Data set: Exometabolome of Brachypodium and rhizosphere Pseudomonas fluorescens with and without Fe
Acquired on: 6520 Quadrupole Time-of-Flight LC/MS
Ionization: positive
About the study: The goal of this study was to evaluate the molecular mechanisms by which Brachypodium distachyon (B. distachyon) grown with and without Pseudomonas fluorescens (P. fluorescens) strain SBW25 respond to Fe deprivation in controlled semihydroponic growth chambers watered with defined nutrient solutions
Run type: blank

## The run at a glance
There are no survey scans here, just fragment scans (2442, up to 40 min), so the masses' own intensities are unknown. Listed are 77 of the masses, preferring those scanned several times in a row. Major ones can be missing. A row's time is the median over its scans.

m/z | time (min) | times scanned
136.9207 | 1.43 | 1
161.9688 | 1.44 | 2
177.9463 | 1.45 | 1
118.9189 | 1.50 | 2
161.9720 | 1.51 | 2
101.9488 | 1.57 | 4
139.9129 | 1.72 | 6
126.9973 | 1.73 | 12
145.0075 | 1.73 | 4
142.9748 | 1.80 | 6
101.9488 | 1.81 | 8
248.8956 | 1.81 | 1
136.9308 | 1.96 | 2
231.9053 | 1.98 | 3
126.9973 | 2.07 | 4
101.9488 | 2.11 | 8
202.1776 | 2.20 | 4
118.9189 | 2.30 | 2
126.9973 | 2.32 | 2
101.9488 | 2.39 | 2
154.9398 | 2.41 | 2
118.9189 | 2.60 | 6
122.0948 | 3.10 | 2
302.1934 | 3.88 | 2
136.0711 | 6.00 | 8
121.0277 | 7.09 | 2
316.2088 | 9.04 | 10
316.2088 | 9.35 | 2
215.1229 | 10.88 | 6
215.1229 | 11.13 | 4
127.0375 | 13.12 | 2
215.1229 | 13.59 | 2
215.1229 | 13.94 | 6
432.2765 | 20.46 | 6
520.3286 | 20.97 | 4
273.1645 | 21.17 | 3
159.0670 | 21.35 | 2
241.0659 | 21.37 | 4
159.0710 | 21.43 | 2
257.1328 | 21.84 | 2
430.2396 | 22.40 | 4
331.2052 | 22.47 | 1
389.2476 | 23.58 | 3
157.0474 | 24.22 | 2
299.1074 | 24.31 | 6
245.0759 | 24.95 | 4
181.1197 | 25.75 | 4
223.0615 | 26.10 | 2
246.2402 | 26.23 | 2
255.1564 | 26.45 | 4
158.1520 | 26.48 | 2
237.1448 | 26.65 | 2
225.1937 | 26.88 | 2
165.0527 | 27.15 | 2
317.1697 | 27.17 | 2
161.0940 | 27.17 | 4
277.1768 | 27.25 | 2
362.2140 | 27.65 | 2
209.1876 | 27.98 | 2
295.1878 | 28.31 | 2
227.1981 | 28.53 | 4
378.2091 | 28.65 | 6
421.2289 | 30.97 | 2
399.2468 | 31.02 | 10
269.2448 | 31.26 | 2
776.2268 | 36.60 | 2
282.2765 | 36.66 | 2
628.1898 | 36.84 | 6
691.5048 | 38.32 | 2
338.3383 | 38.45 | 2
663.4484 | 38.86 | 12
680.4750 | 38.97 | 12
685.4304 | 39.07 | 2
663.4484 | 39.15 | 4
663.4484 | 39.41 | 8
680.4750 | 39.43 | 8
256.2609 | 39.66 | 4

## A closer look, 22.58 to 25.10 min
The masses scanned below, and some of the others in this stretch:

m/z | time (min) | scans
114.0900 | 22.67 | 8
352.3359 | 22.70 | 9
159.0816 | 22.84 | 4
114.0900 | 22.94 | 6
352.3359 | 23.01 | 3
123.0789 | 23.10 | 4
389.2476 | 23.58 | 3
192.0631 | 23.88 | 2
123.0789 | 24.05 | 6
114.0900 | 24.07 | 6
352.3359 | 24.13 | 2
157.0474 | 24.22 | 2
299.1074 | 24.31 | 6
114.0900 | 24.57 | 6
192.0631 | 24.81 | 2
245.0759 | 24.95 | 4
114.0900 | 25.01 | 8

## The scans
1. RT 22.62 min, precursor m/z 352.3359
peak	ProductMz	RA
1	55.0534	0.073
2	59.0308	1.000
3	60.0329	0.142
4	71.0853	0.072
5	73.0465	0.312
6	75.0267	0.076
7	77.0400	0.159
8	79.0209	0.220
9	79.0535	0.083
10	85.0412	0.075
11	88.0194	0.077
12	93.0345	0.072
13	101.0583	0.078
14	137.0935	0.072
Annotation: Fragments with one fitting formula: 79.0535 C6H7+, 71.0853 C5H11+, 55.0534 C4H7+. No formula scored well. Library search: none.

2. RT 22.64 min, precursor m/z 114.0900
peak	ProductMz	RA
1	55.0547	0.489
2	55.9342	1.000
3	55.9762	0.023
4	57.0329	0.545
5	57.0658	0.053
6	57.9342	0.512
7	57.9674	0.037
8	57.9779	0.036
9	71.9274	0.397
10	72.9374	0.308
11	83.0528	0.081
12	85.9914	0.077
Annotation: The ion is C6H12NO+. A better scan would help confirm this. Some main peaks are unassigned, so the spectrum may be mixed.

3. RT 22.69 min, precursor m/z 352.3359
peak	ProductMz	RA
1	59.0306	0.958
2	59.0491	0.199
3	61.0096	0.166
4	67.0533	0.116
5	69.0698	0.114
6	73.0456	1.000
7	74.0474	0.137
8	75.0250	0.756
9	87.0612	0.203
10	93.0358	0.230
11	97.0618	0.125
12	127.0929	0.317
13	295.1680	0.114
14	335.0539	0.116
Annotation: Fragments with one fitting formula: 69.0698 C5H9+, 67.0533 C5H7+, 59.0491 C3H7O+. No formula scored well. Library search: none.

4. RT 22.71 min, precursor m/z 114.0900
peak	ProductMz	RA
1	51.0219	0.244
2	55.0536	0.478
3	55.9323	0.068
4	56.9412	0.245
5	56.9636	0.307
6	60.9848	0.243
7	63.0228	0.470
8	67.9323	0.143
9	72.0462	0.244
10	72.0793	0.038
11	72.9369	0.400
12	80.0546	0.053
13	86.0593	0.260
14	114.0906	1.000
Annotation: Ion C6H12NO+, likely [M+H]+ of C6H11NO; structure open. Some main peaks are unassigned, so the spectrum may be mixed.

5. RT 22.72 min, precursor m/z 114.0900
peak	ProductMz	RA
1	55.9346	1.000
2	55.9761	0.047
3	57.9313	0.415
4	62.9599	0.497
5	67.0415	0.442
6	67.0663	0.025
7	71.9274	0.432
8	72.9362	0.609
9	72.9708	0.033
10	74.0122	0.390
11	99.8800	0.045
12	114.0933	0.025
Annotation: Likely inorganic or metal-containing ion. (p = 0.80)

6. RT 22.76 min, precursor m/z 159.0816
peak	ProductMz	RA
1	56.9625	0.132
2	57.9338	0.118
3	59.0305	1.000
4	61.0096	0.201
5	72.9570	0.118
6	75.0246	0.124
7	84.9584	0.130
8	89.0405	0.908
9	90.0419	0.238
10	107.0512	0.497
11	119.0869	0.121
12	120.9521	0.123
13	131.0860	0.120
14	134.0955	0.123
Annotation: Mass differences fit CO to 131.0860. No formula scored well. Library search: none.

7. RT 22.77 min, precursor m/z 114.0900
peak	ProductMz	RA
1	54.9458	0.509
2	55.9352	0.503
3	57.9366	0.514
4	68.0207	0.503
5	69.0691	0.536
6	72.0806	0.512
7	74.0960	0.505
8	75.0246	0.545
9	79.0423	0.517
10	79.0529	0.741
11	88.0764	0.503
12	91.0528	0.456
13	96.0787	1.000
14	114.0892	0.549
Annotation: Ion C6H12NO+, likely [M+H]+ of C6H11NO; structure open.

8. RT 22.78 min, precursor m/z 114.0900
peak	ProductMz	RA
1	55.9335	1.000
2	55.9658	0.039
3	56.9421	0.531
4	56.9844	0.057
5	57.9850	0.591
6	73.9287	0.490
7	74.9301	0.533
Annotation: Best ion formula, uncertain: C6H12NO+. A better scan would help confirm this. Some main peaks are unassigned, so the spectrum may be mixed.

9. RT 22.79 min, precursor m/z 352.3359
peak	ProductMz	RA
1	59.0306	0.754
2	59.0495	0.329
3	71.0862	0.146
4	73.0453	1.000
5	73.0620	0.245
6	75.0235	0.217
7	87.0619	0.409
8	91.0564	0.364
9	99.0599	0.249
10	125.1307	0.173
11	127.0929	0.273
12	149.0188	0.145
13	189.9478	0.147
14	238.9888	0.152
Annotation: Fragments with one fitting formula: 125.1307 C9H17+, 59.0495 C3H7O+. No formula scored well. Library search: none.

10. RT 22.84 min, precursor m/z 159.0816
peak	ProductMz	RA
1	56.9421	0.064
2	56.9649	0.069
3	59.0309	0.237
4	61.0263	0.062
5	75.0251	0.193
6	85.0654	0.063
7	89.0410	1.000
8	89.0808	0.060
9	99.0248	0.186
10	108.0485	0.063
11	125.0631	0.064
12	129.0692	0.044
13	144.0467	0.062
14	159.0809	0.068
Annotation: Formula candidates: C8H15OS+ 0.28. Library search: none.

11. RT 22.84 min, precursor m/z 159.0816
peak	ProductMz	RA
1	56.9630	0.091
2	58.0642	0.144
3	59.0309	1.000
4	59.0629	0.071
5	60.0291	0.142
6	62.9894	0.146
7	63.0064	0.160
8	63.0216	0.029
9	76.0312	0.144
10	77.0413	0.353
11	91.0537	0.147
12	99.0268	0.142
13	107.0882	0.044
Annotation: Fragments with one fitting formula: 91.0537 C7H7+. No formula scored well. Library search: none.

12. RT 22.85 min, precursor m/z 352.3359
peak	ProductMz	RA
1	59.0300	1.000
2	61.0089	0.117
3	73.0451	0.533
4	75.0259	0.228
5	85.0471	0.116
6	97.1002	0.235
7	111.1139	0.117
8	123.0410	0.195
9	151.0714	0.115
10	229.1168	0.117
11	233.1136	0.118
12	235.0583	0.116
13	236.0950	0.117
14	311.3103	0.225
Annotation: Fragments with one fitting formula: 97.1002 C7H13+. No formula scored well. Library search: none.

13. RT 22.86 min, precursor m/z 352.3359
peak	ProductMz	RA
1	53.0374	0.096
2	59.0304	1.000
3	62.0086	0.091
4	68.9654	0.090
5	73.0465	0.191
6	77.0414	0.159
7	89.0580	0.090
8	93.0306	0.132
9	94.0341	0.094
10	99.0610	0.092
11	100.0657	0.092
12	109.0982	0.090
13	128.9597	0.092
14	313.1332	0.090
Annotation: Fragments with one fitting formula: 89.0580 C4H9O2+, 53.0374 C4H5+. No formula scored well. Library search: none.

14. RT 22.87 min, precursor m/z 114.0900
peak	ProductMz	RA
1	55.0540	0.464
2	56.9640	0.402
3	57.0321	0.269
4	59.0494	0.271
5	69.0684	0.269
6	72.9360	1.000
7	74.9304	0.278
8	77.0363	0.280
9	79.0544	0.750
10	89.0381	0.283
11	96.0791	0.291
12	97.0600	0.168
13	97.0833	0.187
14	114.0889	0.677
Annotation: Ion C6H12NO+, likely [M+H]+ of C6H11NO; structure open.

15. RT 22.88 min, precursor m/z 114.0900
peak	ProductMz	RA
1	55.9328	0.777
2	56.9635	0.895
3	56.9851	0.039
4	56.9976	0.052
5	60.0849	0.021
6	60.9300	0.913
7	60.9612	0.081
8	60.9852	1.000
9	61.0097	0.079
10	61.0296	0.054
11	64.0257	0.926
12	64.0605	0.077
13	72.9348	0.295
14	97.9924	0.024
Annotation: Best ion formula, uncertain: C6H12NO+. A better scan would help confirm this. Some main peaks are unassigned, so the spectrum may be mixed.

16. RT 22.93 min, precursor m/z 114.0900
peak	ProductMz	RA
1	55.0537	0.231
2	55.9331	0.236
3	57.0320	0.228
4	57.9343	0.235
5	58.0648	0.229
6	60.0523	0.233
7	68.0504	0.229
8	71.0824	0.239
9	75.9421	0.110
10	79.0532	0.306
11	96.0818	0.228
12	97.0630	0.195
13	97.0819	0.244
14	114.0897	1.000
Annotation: Ion C6H12NO+, likely [M+H]+ of C6H11NO; structure open.

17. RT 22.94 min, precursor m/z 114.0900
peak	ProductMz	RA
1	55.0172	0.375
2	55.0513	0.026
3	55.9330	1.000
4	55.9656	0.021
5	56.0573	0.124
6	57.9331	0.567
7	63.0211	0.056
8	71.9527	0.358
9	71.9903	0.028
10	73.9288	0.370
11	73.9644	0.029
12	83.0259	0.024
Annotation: Likely inorganic or metal-containing ion. (p = 0.80)

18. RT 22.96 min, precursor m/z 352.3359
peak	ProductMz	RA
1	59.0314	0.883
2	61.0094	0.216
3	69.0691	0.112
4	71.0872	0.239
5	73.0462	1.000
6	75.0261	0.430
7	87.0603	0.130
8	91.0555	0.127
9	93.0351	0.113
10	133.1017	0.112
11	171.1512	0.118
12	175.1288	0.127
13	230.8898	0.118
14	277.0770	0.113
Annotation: Fragments with one fitting formula: 69.0691 C5H9+. No formula scored well. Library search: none.

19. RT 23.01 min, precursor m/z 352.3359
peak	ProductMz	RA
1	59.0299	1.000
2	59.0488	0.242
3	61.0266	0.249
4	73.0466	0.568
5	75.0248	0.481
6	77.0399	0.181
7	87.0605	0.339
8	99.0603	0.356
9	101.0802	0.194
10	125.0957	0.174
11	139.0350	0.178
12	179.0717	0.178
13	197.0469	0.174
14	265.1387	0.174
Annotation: Fragments with one fitting formula: 125.0957 C8H13O+, 59.0488 C3H7O+. No formula scored well. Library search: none.

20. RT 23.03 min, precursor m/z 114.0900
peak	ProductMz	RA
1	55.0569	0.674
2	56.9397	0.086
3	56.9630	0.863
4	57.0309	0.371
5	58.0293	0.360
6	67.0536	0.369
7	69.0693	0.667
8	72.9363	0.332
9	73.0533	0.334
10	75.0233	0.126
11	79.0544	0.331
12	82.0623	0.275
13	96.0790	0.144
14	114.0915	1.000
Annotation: Ion C6H12NO+, likely [M+H]+ of C6H11NO; structure open.

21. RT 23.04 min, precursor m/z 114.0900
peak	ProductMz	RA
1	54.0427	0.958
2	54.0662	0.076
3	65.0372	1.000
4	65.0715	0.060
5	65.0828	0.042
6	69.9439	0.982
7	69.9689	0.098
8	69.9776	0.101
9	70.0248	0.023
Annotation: Best ion formula, uncertain: C6H12NO+. Some main peaks are unassigned, so the spectrum may be mixed.

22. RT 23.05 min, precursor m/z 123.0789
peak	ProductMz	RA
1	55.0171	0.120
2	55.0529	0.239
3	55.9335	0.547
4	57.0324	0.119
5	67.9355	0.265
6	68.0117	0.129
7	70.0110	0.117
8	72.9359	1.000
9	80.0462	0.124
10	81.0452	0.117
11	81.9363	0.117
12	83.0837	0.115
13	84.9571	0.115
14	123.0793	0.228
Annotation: Best ion formula, uncertain: C8H11O+. A better scan would help confirm this. Some main peaks are unassigned, so the spectrum may be mixed.

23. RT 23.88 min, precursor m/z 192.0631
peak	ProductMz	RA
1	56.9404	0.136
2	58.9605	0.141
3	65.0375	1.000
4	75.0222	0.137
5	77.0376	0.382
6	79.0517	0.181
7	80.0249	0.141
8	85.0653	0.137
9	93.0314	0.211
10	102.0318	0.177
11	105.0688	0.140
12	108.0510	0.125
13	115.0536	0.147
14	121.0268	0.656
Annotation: Best ion formula, uncertain: C10H10NO3+. A better scan would help confirm this. (p = 0.80).
Peak formulas, by exact mass:
65.0375 C5H5+ (C5H5NO3 lost)
77.0376 C6H5+ (C4H5NO3 lost)
80.0249 C5H4O+•
105.0688 C8H9+ (C2HNO3 lost)
115.0536 C9H7+ (CH3NO3 lost)
121.0268 C7H5O2+ (C3H5NO lost)

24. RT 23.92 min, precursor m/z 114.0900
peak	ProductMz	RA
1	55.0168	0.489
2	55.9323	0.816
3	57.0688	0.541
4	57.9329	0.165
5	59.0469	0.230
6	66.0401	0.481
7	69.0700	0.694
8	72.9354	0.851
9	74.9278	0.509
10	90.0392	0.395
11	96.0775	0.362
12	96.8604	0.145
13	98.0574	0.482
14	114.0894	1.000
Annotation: Best ion formula, uncertain: C6H12NO+. A better scan would help confirm this. Some main peaks are unassigned, so the spectrum may be mixed.

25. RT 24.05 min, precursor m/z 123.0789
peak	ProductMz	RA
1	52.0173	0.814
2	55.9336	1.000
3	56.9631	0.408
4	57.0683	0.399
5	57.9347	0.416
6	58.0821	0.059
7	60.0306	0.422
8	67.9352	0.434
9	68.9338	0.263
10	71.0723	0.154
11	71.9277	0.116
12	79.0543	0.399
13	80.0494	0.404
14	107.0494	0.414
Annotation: Best ion formula, uncertain: C8H11O+. A better scan would help confirm this. Some main peaks are unassigned, so the spectrum may be mixed.

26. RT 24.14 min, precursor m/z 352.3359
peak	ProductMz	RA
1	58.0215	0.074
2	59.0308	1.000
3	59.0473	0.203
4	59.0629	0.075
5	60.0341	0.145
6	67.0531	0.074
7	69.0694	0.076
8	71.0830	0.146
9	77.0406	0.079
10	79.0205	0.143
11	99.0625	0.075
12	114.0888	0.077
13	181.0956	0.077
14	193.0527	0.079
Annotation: Fragments with one fitting formula: 69.0694 C5H9+, 67.0531 C5H7+. No formula scored well. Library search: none.

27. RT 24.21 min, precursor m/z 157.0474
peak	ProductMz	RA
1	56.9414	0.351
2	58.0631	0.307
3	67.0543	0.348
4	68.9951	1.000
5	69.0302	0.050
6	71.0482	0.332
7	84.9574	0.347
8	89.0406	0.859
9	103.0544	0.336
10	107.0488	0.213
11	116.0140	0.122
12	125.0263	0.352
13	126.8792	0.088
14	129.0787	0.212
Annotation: Mass differences fit C3H2O3 to 71.0482. Fragments with one fitting formula: 107.0488 C7H7O+. No formula scored well. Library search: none.

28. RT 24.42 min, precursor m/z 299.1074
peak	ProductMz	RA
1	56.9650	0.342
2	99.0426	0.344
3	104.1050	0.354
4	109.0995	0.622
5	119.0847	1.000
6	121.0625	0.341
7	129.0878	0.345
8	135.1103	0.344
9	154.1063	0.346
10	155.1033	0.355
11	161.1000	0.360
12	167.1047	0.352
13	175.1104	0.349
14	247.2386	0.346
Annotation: Best ion formula, uncertain: C12H20NaO7+. The call may need more than this one scan.

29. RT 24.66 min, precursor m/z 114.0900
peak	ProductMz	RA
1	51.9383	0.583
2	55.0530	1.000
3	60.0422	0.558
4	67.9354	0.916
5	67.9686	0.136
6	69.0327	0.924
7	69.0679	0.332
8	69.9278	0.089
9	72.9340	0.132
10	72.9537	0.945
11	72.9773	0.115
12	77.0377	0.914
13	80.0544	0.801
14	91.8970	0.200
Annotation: Best ion formula, uncertain: C6H12NO+. Some main peaks are unassigned, so the spectrum may be mixed.

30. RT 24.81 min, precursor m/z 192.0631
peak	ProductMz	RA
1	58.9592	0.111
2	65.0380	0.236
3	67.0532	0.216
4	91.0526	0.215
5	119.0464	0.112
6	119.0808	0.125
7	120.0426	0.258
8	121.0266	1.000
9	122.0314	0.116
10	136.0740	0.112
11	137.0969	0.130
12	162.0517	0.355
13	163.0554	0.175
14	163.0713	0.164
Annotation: The ion is C10H10NO3+. A better scan would help confirm this.

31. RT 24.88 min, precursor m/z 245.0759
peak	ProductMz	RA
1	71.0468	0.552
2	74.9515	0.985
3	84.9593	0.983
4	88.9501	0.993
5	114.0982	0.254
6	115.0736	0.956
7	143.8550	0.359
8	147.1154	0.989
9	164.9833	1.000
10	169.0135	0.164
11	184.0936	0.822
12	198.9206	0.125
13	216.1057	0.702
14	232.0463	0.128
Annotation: Best ion formula, uncertain: C12H14NaO4+. A better scan would help confirm this. Some main peaks are unassigned, so the spectrum may be mixed.

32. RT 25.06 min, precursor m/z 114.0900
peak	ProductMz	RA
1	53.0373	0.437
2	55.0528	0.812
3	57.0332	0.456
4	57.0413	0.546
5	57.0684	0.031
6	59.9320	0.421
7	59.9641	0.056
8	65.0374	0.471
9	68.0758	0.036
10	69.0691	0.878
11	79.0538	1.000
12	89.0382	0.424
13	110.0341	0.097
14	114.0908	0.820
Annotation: The ion is C6H12NO+. (p = 0.96).
Peak formulas, by exact mass:
53.0373 C4H5+ (C2H7NO lost)
55.0528 C4H7+ (C2H5NO lost)
57.0332 C3H5O+ (C3H7N lost)
65.0374 C5H5+
69.0691 C5H9+ (CH3NO lost)
79.0538 C6H7+ (H2O + NH3 lost)
114.0908 C6H12NO+ precursor

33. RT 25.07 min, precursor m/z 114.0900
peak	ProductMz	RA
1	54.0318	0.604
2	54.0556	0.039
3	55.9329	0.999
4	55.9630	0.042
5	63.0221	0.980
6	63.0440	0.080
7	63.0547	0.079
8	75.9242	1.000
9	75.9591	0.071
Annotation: Best ion formula, uncertain: C6H12NO+. Some main peaks are unassigned, so the spectrum may be mixed.

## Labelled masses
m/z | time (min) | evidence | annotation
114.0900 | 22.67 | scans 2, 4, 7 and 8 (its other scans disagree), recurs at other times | probably C6H11NO [M+H]+ (the spectrum may be mixed) (perhaps background, or a peak's tail)
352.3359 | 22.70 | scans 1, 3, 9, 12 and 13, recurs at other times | unknown (perhaps background, or a peak's tail)
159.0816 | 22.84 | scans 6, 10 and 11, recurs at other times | unknown (perhaps background, or a peak's tail)
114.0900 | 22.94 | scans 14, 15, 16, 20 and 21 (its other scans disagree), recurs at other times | probably C6H11NO [M+H]+ (perhaps background, or a peak's tail)
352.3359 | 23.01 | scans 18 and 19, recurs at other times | unknown (perhaps background, or a peak's tail)
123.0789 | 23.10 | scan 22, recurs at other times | tentatively C8H11O+ (the spectrum may be mixed) (perhaps background, or a peak's tail)
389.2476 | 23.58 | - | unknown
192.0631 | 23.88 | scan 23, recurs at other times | tentatively C10H10NO3+ (perhaps background, or a peak's tail)
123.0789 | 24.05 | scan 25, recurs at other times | tentatively C8H11O+ (the spectrum may be mixed) (perhaps background, or a peak's tail)
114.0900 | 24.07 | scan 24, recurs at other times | tentatively C6H12NO+ (the spectrum may be mixed) (perhaps background, or a peak's tail)
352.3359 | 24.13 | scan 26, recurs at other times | unknown (perhaps background, or a peak's tail)
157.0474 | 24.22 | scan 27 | unknown
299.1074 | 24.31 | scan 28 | tentatively C12H20NaO7+
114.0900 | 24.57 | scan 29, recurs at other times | tentatively C6H12NO+ (the spectrum may be mixed) (perhaps background, or a peak's tail)
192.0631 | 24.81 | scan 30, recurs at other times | probably C10H10NO3+ (perhaps background, or a peak's tail)
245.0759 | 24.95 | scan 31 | tentatively C12H14NaO4+ (the spectrum may be mixed)
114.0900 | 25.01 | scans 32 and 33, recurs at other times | C6H12NO+ (perhaps background, or a peak's tail)